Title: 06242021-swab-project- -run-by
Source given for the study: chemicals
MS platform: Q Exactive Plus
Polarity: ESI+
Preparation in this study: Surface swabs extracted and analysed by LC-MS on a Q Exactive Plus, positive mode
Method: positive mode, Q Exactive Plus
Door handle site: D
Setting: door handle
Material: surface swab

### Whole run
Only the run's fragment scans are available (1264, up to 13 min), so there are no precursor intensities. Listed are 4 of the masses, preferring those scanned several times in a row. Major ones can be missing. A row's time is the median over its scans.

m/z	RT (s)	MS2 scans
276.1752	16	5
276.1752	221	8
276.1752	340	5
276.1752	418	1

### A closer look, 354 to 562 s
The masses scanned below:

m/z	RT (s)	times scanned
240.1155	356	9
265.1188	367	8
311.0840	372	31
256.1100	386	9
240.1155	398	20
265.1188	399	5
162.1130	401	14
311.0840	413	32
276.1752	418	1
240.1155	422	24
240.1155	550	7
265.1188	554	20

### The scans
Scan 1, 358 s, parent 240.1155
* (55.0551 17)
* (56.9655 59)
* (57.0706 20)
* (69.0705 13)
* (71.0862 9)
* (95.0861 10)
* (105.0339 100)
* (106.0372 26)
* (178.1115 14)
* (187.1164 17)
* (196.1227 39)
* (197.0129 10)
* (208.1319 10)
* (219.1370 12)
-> Ion formula probably C13H19ClNO+. This spectrum alone may not be enough to confirm it.

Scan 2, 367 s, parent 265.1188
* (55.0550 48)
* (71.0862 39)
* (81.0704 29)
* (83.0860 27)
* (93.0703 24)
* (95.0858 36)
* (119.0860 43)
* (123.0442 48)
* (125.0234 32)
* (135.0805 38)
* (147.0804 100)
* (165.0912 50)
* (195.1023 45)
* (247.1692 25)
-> Ion formula probably C13H17N2O4+. Estimated probability 0.60.
Peak assignments:
  195.1023: C11H15O3+ (loss of C2H2N2O)
  165.0912: C10H13O2+ (loss of C3H4N2O2)
  147.0804: C10H11O+ (loss of C3H6N2O3)
  135.0805: C9H11O+ (loss of C4H6N2O3)
  125.0234: C6H5O3+ (loss of C7H12N2O)
  123.0442: C7H7O2+ (loss of C6H10N2O2)
  119.0860: C9H11+ (loss of C4H6N2O4)
  95.0858: C7H11+ (loss of C6H6N2O4)
  93.0703: C7H9+ (loss of C6H8N2O4)
  83.0860: C6H11+ (loss of C7H6N2O4)
  81.0704: C6H9+ (loss of C7H8N2O4)
  71.0862: C5H11+ (loss of C8H6N2O4)
  55.0550: C4H7+

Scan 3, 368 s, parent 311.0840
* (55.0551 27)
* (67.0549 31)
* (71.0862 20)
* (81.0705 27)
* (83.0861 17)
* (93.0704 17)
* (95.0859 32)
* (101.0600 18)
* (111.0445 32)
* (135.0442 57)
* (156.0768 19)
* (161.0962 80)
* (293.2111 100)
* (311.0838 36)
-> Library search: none. No confident formula. Small ions: 111.0445 C6H7O2+, 101.0600 C5H9O2+, 95.0859 C7H11+, 93.0704 C7H9+.

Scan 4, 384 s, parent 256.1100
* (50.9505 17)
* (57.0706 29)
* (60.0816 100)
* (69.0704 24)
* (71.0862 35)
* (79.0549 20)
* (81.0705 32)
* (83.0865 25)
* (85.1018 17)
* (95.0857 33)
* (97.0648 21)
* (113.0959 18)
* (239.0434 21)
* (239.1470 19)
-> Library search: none. No confident formula. Small ions: 113.0959 C7H13O+, 97.0648 C6H9O+, 95.0857 C7H11+.

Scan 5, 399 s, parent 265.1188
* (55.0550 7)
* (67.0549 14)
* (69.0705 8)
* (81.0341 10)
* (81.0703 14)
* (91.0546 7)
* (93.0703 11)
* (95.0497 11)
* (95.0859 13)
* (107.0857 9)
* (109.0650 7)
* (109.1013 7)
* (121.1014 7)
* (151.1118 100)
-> The ion is C13H17N2O4+. A better scan would help confirm this. Estimated probability 0.93.
Peak assignments:
  151.1118: C10H15O+ (loss of C3H2N2O3)
  121.1014: C9H13+ (loss of C4H4N2O4)
  109.1013: C8H13+ (loss of C5H4N2O4)
  109.0650: C7H9O+ (loss of C6H8N2O3)
  107.0857: C8H11+ (loss of C5H6N2O4)
  95.0859: C7H11+ (loss of C6H6N2O4)
  95.0497: C6H7O+ (loss of C7H10N2O3)
  93.0703: C7H9+ (loss of C6H8N2O4)
  91.0546: C7H7+ (loss of C6H10N2O4)
  81.0703: C6H9+ (loss of C7H8N2O4)
  81.0341: C5H5O+ (loss of C8H12N2O3)
  69.0705: C5H9+ (loss of C8H8N2O4)
  67.0549: C5H7+ (loss of C8H10N2O4)
  55.0550: C4H7+

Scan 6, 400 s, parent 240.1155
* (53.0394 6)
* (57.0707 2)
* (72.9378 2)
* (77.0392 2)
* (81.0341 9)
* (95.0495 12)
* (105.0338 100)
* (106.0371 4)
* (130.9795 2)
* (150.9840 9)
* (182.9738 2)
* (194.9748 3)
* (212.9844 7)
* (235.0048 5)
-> Ion formula probably C13H19ClNO+. Estimated probability 0.79.
Peak assignments:
  105.0338: C7H5O+ (loss of C6H14ClN)
  95.0495: C6H7O+ (loss of C7H12ClN)
  81.0341: C5H5O+ (loss of C8H14ClN)
  53.0394: C4H5+ (loss of C9H14ClNO)

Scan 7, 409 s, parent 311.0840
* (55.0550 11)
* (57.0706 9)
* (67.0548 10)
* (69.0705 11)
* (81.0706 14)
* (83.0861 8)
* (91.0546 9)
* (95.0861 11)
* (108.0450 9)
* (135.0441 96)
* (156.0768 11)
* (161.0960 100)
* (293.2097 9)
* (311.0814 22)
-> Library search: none. Candidate ion formulas, none certain: C18H16O3P+ 0.57; C19H16ClO2+ 0.24. If right, neutral C18H15O3P, [M+H]+. Assuming C18H16O3P+: assigned product ions: 91.0546 C7H7+, 81.0706 C6H9+, 69.0705 C5H9+, 67.0548 C5H7+, 57.0706 C4H9+, 55.0550 C4H7+.

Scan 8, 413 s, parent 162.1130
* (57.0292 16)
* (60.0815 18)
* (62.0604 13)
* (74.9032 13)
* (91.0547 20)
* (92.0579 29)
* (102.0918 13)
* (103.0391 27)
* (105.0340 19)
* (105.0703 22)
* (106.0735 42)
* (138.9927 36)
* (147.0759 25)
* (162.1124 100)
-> Ion formula probably C7H16NO3+. A better scan would help confirm this.

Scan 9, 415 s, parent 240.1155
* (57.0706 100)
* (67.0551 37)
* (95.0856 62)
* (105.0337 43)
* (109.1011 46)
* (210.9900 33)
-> Ion formula probably C13H19ClNO+. Estimated probability 0.62.
Peak assignments:
  109.1011: C8H13+ (loss of C5H6ClNO)
  105.0337: C7H5O+ (loss of C6H14ClN)
  95.0856: C7H11+ (loss of C6H8ClNO)
  67.0551: C5H7+ (loss of C8H12ClNO)
  57.0706: C4H9+ (loss of C9H10ClNO)

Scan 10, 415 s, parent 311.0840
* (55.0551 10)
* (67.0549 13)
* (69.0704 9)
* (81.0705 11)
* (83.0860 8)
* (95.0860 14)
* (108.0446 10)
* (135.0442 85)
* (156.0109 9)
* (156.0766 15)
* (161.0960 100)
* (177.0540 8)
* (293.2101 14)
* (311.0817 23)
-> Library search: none. Candidate ion formulas, none certain: C18H16O3P+ 0.55; C19H16ClO2+ 0.16. Assuming C18H16O3P+: assigned ions: 81.0705 C6H9+, 69.0704 C5H9+, 67.0549 C5H7+, 55.0551 C4H7+.

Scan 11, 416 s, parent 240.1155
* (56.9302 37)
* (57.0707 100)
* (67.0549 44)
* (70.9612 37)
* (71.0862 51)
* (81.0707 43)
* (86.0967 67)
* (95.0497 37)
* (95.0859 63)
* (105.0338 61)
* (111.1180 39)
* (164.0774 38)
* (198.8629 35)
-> Ion formula probably C13H19ClNO+. A better scan would help confirm this. Estimated probability 0.77.
Peak assignments:
  105.0338: C7H5O+ (loss of C6H14ClN)
  95.0859: C7H11+ (loss of C6H8ClNO)
  95.0497: C6H7O+ (loss of C7H12ClN)
  86.0967: C5H12N+ (loss of C8H7ClO)
  81.0707: C6H9+ (loss of C7H10ClNO)
  71.0862: C5H11+ (loss of C8H8ClNO)
  67.0549: C5H7+ (loss of C8H12ClNO)
  57.0707: C4H9+ (loss of C9H10ClNO)

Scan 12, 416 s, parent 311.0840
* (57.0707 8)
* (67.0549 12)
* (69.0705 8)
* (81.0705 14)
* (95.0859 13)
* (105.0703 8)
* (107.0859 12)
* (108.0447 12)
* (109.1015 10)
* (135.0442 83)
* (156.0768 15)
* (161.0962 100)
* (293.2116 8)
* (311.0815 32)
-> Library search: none. Candidate ion formulas, none certain: C18H16O3P+ 0.54; C19H16ClO2+ 0.25. Assuming C18H16O3P+: peaks explained: 107.0859 C8H11+, 105.0703 C8H9+, 81.0705 C6H9+, 69.0705 C5H9+, 67.0549 C5H7+, 57.0707 C4H9+.

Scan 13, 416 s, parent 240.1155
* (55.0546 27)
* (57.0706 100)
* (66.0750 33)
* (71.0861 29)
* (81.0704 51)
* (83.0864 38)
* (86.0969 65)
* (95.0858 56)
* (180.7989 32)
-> Ion formula probably C13H19ClNO+. Estimated probability 0.65.
Peak assignments:
  95.0858: C7H11+ (loss of C6H8ClNO)
  86.0969: C5H12N+ (loss of C8H7ClO)
  83.0864: C6H11+ (loss of C7H8ClNO)
  81.0704: C6H9+ (loss of C7H10ClNO)
  71.0861: C5H11+ (loss of C8H8ClNO)
  57.0706: C4H9+ (loss of C9H10ClNO)
  55.0546: C4H7+ (loss of C9H12ClNO)
Chance of each structure for C13H18ClNO [M+H]+:
  3-(butylamino)-1-(4-chlorophenyl)propan-1-one, CCCCNCCC(=O)c1ccc(Cl)cc1 10%
  none of these 90%

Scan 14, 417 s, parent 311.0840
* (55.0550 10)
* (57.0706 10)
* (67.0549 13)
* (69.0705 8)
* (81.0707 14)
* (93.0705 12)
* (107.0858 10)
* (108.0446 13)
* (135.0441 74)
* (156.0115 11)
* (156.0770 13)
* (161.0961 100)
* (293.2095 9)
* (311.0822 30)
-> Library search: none. Candidate ion formulas, none certain: C19H16ClO2+ 0.26. Small ions: 108.0446 C6H6NO+, 107.0858 C8H11+.

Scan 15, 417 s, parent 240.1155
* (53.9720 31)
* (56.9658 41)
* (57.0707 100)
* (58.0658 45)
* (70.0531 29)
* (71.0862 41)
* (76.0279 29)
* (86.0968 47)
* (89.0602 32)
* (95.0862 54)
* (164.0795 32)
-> Ion formula probably C13H19ClNO+. A better scan would help confirm this. Estimated probability 0.77.
Peak assignments:
  95.0862: C7H11+ (loss of C6H8ClNO)
  86.0968: C5H12N+ (loss of C8H7ClO)
  71.0862: C5H11+ (loss of C8H8ClNO)
  58.0658: C3H8N+ (loss of C10H11ClO)
  57.0707: C4H9+ (loss of C9H10ClNO)

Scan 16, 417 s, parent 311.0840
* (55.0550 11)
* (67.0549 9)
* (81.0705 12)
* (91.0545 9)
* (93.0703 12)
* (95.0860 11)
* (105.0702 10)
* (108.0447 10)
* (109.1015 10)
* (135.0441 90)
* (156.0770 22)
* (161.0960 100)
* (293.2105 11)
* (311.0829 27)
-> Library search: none. Candidate ion formulas, none certain: C18H16O3P+ 0.55; C19H16ClO2+ 0.23. Assuming C18H16O3P+: fragment formulas: 105.0702 C8H9+, 93.0703 C7H9+, 91.0545 C7H7+, 81.0705 C6H9+, 67.0549 C5H7+, 55.0550 C4H7+.

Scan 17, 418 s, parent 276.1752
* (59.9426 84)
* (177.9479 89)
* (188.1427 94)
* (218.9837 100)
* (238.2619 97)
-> The ion is C20H22N+. A better scan would help confirm this.

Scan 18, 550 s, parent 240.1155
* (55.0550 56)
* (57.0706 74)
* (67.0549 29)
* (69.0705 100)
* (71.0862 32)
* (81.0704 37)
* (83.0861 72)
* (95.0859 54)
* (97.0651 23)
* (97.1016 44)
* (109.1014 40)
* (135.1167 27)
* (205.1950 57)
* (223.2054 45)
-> Ion formula probably C13H19ClNO+. Estimated probability 0.53.
Peak assignments:
  135.1167: C10H15+ (loss of C3H4ClNO)
  109.1014: C8H13+ (loss of C5H6ClNO)
  97.1016: C7H13+ (loss of C6H6ClNO)
  97.0651: C6H9O+ (loss of C7H10ClN)
  95.0859: C7H11+ (loss of C6H8ClNO)
  83.0861: C6H11+ (loss of C7H8ClNO)
  81.0704: C6H9+ (loss of C7H10ClNO)
  71.0862: C5H11+ (loss of C8H8ClNO)
  69.0705: C5H9+ (loss of C8H10ClNO)
  67.0549: C5H7+ (loss of C8H12ClNO)
  57.0706: C4H9+ (loss of C9H10ClNO)
  55.0550: C4H7+ (loss of C9H12ClNO)

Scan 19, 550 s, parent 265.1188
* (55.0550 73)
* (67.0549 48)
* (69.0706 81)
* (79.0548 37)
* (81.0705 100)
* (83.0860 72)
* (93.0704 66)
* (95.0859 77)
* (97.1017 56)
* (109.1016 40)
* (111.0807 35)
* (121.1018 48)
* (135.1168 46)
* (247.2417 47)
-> The ion is C13H17N2O4+. A better scan would help confirm this. Estimated probability 0.93.
Peak assignments:
  135.1168: C10H15+ (loss of C3H2N2O4)
  121.1018: C9H13+ (loss of C4H4N2O4)
  111.0807: C7H11O+ (loss of C6H6N2O3)
  109.1016: C8H13+ (loss of C5H4N2O4)
  97.1017: C7H13+ (loss of C6H4N2O4)
  95.0859: C7H11+ (loss of C6H6N2O4)
  93.0704: C7H9+ (loss of C6H8N2O4)
  83.0860: C6H11+ (loss of C7H6N2O4)
  81.0705: C6H9+ (loss of C7H8N2O4)
  79.0548: C6H7+ (loss of C7H10N2O4)
  69.0706: C5H9+ (loss of C8H8N2O4)
  67.0549: C5H7+ (loss of C8H10N2O4)
  55.0550: C4H7+

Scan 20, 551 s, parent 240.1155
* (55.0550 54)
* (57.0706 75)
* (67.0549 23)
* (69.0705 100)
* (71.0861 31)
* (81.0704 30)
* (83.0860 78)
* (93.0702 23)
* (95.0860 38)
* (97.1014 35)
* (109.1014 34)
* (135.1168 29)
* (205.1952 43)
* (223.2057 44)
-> Ion formula probably C13H19ClNO+. Estimated probability 0.53.
Peak assignments:
  135.1168: C10H15+ (loss of C3H4ClNO)
  109.1014: C8H13+ (loss of C5H6ClNO)
  97.1014: C7H13+ (loss of C6H6ClNO)
  95.0860: C7H11+ (loss of C6H8ClNO)
  93.0702: C7H9+ (loss of C6H10ClNO)
  83.0860: C6H11+ (loss of C7H8ClNO)
  81.0704: C6H9+ (loss of C7H10ClNO)
  71.0861: C5H11+ (loss of C8H8ClNO)
  69.0705: C5H9+ (loss of C8H10ClNO)
  67.0549: C5H7+ (loss of C8H12ClNO)
  57.0706: C4H9+ (loss of C9H10ClNO)
  55.0550: C4H7+ (loss of C9H12ClNO)

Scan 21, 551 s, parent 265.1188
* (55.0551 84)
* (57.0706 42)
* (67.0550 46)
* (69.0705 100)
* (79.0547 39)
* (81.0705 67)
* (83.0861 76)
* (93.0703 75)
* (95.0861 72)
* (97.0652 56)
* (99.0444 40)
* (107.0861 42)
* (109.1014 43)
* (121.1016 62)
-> The ion is C13H17N2O4+. A better scan would help confirm this. Estimated probability 0.93.
Peak assignments:
  121.1016: C9H13+ (loss of C4H4N2O4)
  109.1014: C8H13+ (loss of C5H4N2O4)
  107.0861: C8H11+ (loss of C5H6N2O4)
  99.0444: C5H7O2+ (loss of C8H10N2O2)
  97.0652: C6H9O+ (loss of C7H8N2O3)
  95.0861: C7H11+ (loss of C6H6N2O4)
  93.0703: C7H9+ (loss of C6H8N2O4)
  83.0861: C6H11+ (loss of C7H6N2O4)
  81.0705: C6H9+ (loss of C7H8N2O4)
  79.0547: C6H7+ (loss of C7H10N2O4)
  69.0705: C5H9+ (loss of C8H8N2O4)
  67.0550: C5H7+ (loss of C8H10N2O4)
  57.0706: C4H9+
  55.0551: C4H7+

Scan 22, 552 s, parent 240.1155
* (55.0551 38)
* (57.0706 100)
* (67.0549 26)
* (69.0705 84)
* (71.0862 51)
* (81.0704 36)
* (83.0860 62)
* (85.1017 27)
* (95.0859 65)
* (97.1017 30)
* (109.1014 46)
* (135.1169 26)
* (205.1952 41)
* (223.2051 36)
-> Ion formula probably C13H19ClNO+. Estimated probability 0.53.
Peak assignments:
  135.1169: C10H15+ (loss of C3H4ClNO)
  109.1014: C8H13+ (loss of C5H6ClNO)
  97.1017: C7H13+ (loss of C6H6ClNO)
  95.0859: C7H11+ (loss of C6H8ClNO)
  85.1017: C6H13+ (loss of C7H6ClNO)
  83.0860: C6H11+ (loss of C7H8ClNO)
  81.0704: C6H9+ (loss of C7H10ClNO)
  71.0862: C5H11+ (loss of C8H8ClNO)
  69.0705: C5H9+ (loss of C8H10ClNO)
  67.0549: C5H7+ (loss of C8H12ClNO)
  57.0706: C4H9+ (loss of C9H10ClNO)
  55.0551: C4H7+ (loss of C9H12ClNO)

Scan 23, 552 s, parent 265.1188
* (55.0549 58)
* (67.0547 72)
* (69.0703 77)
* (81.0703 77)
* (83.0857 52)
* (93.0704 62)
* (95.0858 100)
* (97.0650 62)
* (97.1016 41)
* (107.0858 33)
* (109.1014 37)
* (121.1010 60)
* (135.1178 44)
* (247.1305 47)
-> The ion is C13H17N2O4+. A better scan would help confirm this. Estimated probability 0.93.
Peak assignments:
  135.1178: C10H15+ (loss of C3H2N2O4)
  121.1010: C9H13+ (loss of C4H4N2O4)
  109.1014: C8H13+ (loss of C5H4N2O4)
  107.0858: C8H11+ (loss of C5H6N2O4)
  97.1016: C7H13+ (loss of C6H4N2O4)
  97.0650: C6H9O+ (loss of C7H8N2O3)
  95.0858: C7H11+ (loss of C6H6N2O4)
  93.0704: C7H9+ (loss of C6H8N2O4)
  83.0857: C6H11+ (loss of C7H6N2O4)
  81.0703: C6H9+ (loss of C7H8N2O4)
  69.0703: C5H9+ (loss of C8H8N2O4)
  67.0547: C5H7+ (loss of C8H10N2O4)
  55.0549: C4H7+

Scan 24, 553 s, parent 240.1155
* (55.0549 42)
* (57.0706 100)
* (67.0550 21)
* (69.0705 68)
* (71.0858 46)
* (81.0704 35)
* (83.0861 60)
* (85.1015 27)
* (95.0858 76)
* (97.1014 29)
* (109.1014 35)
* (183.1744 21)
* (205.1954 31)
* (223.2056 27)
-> Ion formula probably C13H19ClNO+. Estimated probability 0.53.
Peak assignments:
  109.1014: C8H13+ (loss of C5H6ClNO)
  97.1014: C7H13+ (loss of C6H6ClNO)
  95.0858: C7H11+ (loss of C6H8ClNO)
  85.1015: C6H13+ (loss of C7H6ClNO)
  83.0861: C6H11+ (loss of C7H8ClNO)
  81.0704: C6H9+ (loss of C7H10ClNO)
  71.0858: C5H11+ (loss of C8H8ClNO)
  69.0705: C5H9+ (loss of C8H10ClNO)
  67.0550: C5H7+ (loss of C8H12ClNO)
  57.0706: C4H9+ (loss of C9H10ClNO)
  55.0549: C4H7+ (loss of C9H12ClNO)

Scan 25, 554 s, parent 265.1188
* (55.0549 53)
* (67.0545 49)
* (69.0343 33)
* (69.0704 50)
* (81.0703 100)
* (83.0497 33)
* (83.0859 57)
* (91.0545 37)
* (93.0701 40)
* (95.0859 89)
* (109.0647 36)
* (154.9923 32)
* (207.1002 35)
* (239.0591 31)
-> The ion is C13H17N2O4+. A better scan would help confirm this. Estimated probability 0.93.
Peak assignments:
  109.0647: C7H9O+ (loss of C6H8N2O3)
  95.0859: C7H11+ (loss of C6H6N2O4)
  93.0701: C7H9+ (loss of C6H8N2O4)
  91.0545: C7H7+ (loss of C6H10N2O4)
  83.0859: C6H11+ (loss of C7H6N2O4)
  83.0497: C5H7O+ (loss of C8H10N2O3)
  81.0703: C6H9+ (loss of C7H8N2O4)
  69.0704: C5H9+ (loss of C8H8N2O4)
  69.0343: C4H5O+ (loss of C9H12N2O3)
  67.0545: C5H7+ (loss of C8H10N2O4)
  55.0549: C4H7+

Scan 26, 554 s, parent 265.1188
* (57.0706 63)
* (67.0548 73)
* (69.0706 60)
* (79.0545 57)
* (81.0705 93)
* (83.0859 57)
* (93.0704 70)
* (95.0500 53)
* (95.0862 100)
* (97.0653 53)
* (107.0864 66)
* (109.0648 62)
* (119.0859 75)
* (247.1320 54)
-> The ion is C13H17N2O4+. A better scan would help confirm this. Estimated probability 0.93.
Peak assignments:
  119.0859: C9H11+ (loss of C4H6N2O4)
  109.0648: C7H9O+ (loss of C6H8N2O3)
  107.0864: C8H11+ (loss of C5H6N2O4)
  97.0653: C6H9O+ (loss of C7H8N2O3)
  95.0862: C7H11+ (loss of C6H6N2O4)
  95.0500: C6H7O+ (loss of C7H10N2O3)
  93.0704: C7H9+ (loss of C6H8N2O4)
  83.0859: C6H11+ (loss of C7H6N2O4)
  81.0705: C6H9+ (loss of C7H8N2O4)
  79.0545: C6H7+ (loss of C7H10N2O4)
  69.0706: C5H9+ (loss of C8H8N2O4)
  67.0548: C5H7+ (loss of C8H10N2O4)
  57.0706: C4H9+

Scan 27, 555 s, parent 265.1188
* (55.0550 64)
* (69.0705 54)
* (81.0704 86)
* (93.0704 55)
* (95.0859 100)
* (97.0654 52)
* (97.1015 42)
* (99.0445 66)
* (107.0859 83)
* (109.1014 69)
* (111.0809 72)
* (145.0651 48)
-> The ion is C13H17N2O4+. A better scan would help confirm this. Estimated probability 0.93.
Peak assignments:
  145.0651: C10H9O+ (loss of C3H8N2O3)
  111.0809: C7H11O+ (loss of C6H6N2O3)
  109.1014: C8H13+ (loss of C5H4N2O4)
  107.0859: C8H11+ (loss of C5H6N2O4)
  99.0445: C5H7O2+ (loss of C8H10N2O2)
  97.1015: C7H13+ (loss of C6H4N2O4)
  97.0654: C6H9O+ (loss of C7H8N2O3)
  95.0859: C7H11+ (loss of C6H6N2O4)
  93.0704: C7H9+ (loss of C6H8N2O4)
  81.0704: C6H9+ (loss of C7H8N2O4)
  69.0705: C5H9+ (loss of C8H8N2O4)
  55.0550: C4H7+

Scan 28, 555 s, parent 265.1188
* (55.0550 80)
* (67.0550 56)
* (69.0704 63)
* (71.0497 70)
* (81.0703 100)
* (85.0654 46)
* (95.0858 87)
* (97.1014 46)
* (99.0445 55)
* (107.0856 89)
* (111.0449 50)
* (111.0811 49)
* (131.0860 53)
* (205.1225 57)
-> Ion formula probably C13H17N2O4+. Estimated probability 0.66.
Peak assignments:
  131.0860: C10H11+ (loss of C3H6N2O4)
  111.0811: C7H11O+ (loss of C6H6N2O3)
  111.0449: C6H7O2+ (loss of C7H10N2O2)
  107.0856: C8H11+ (loss of C5H6N2O4)
  99.0445: C5H7O2+ (loss of C8H10N2O2)
  97.1014: C7H13+ (loss of C6H4N2O4)
  95.0858: C7H11+ (loss of C6H6N2O4)
  85.0654: C5H9O+ (loss of C8H8N2O3)
  81.0703: C6H9+ (loss of C7H8N2O4)
  71.0497: C4H7O+ (loss of C9H10N2O3)
  69.0704: C5H9+ (loss of C8H8N2O4)
  67.0550: C5H7+ (loss of C8H10N2O4)
  55.0550: C4H7+

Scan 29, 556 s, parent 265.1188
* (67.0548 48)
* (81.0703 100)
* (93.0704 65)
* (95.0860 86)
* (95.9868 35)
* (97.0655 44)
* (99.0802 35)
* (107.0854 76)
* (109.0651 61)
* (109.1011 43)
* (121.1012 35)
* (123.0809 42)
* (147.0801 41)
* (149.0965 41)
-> Ion formula probably C13H17N2O4+. Estimated probability 0.76.
Peak assignments:
  149.0965: C10H13O+ (loss of C3H4N2O3)
  147.0801: C10H11O+ (loss of C3H6N2O3)
  123.0809: C8H11O+ (loss of C5H6N2O3)
  121.1012: C9H13+ (loss of C4H4N2O4)
  109.1011: C8H13+ (loss of C5H4N2O4)
  109.0651: C7H9O+ (loss of C6H8N2O3)
  107.0854: C8H11+ (loss of C5H6N2O4)
  99.0802: C6H11O+ (loss of C7H6N2O3)
  97.0655: C6H9O+ (loss of C7H8N2O3)
  95.0860: C7H11+ (loss of C6H6N2O4)
  93.0704: C7H9+ (loss of C6H8N2O4)
  81.0703: C6H9+ (loss of C7H8N2O4)
  67.0548: C5H7+ (loss of C8H10N2O4)

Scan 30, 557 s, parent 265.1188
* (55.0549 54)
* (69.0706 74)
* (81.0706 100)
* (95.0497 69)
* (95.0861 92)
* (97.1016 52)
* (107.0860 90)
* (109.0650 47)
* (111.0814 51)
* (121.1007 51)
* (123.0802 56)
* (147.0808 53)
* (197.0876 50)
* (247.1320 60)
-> Ion formula probably C13H17N2O4+. Estimated probability 0.71.
Peak assignments:
  147.0808: C10H11O+ (loss of C3H6N2O3)
  123.0802: C8H11O+ (loss of C5H6N2O3)
  121.1007: C9H13+ (loss of C4H4N2O4)
  111.0814: C7H11O+ (loss of C6H6N2O3)
  109.0650: C7H9O+ (loss of C6H8N2O3)
  107.0860: C8H11+ (loss of C5H6N2O4)
  97.1016: C7H13+ (loss of C6H4N2O4)
  95.0861: C7H11+ (loss of C6H6N2O4)
  95.0497: C6H7O+ (loss of C7H10N2O3)
  81.0706: C6H9+ (loss of C7H8N2O4)
  69.0706: C5H9+ (loss of C8H8N2O4)
  55.0549: C4H7+

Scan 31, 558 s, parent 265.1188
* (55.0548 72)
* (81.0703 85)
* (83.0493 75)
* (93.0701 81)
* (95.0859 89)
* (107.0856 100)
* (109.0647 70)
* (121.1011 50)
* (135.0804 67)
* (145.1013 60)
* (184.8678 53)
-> Ion formula probably C13H17N2O4+. Estimated probability 0.70.
Peak assignments:
  145.1013: C11H13+ (loss of C2H4N2O4)
  135.0804: C9H11O+ (loss of C4H6N2O3)
  121.1011: C9H13+ (loss of C4H4N2O4)
  109.0647: C7H9O+ (loss of C6H8N2O3)
  107.0856: C8H11+ (loss of C5H6N2O4)
  95.0859: C7H11+ (loss of C6H6N2O4)
  93.0701: C7H9+ (loss of C6H8N2O4)
  83.0493: C5H7O+ (loss of C8H10N2O3)
  81.0703: C6H9+ (loss of C7H8N2O4)
  55.0548: C4H7+

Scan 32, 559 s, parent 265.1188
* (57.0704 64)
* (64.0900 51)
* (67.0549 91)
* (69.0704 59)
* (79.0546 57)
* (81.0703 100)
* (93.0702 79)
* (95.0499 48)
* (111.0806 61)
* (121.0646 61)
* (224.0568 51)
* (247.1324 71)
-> Ion formula probably C13H17N2O4+. Estimated probability 0.73.
Peak assignments:
  121.0646: C8H9O+ (loss of C5H8N2O3)
  111.0806: C7H11O+ (loss of C6H6N2O3)
  95.0499: C6H7O+ (loss of C7H10N2O3)
  93.0702: C7H9+ (loss of C6H8N2O4)
  81.0703: C6H9+ (loss of C7H8N2O4)
  79.0546: C6H7+ (loss of C7H10N2O4)
  69.0704: C5H9+ (loss of C8H8N2O4)
  67.0549: C5H7+ (loss of C8H10N2O4)
  57.0704: C4H9+
Chance of each structure for C13H16N2O4 [M+H]+:
  C#CCC1CC(n2cc(C)c(=O)[nH]c2=O)OC1CO 24%
  none of these 76%

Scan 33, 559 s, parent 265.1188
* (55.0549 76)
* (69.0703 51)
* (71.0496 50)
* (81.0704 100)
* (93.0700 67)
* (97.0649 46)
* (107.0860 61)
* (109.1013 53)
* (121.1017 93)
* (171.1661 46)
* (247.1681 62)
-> Ion formula probably C13H17N2O4+. Estimated probability 0.65.
Peak assignments:
  121.1017: C9H13+ (loss of C4H4N2O4)
  109.1013: C8H13+ (loss of C5H4N2O4)
  107.0860: C8H11+ (loss of C5H6N2O4)
  97.0649: C6H9O+ (loss of C7H8N2O3)
  93.0700: C7H9+ (loss of C6H8N2O4)
  81.0704: C6H9+ (loss of C7H8N2O4)
  71.0496: C4H7O+ (loss of C9H10N2O3)
  69.0703: C5H9+ (loss of C8H8N2O4)
  55.0549: C4H7+

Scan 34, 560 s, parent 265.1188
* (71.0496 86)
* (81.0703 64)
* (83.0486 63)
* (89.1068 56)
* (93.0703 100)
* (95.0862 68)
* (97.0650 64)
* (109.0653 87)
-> Ion formula probably C13H17N2O4+. Estimated probability 0.69.
Peak assignments:
  109.0653: C7H9O+ (loss of C6H8N2O3)
  97.0650: C6H9O+ (loss of C7H8N2O3)
  95.0862: C7H11+ (loss of C6H6N2O4)
  93.0703: C7H9+ (loss of C6H8N2O4)
  83.0486: C5H7O+ (loss of C8H10N2O3)
  81.0703: C6H9+ (loss of C7H8N2O4)
  71.0496: C4H7O+ (loss of C9H10N2O3)

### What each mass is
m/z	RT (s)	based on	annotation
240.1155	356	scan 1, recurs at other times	tentatively C13H19ClNO+ (perhaps background, or a peak's tail)
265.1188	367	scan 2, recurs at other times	tentatively C13H17N2O4+ (perhaps background, or a peak's tail)
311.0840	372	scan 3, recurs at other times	unknown (perhaps background, or a peak's tail)
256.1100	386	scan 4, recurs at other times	unknown (perhaps background, or a peak's tail)
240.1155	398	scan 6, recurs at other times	tentatively C13H19ClNO+ (perhaps background, or a peak's tail)
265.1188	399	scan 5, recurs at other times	probably C13H17N2O4+ (perhaps background, or a peak's tail)
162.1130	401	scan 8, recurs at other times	tentatively C7H16NO3+ (perhaps background, or a peak's tail)
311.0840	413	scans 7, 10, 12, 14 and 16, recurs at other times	unknown (perhaps background, or a peak's tail)
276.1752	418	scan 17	probably C20H22N+
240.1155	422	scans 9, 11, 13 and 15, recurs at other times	tentatively C13H19ClNO+ (perhaps background, or a peak's tail)
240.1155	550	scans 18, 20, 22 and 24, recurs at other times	tentatively C13H19ClNO+ (perhaps background, or a peak's tail)
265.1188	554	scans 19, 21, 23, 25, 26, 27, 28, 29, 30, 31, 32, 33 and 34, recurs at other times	probably C13H17N2O4+ (perhaps background, or a peak's tail)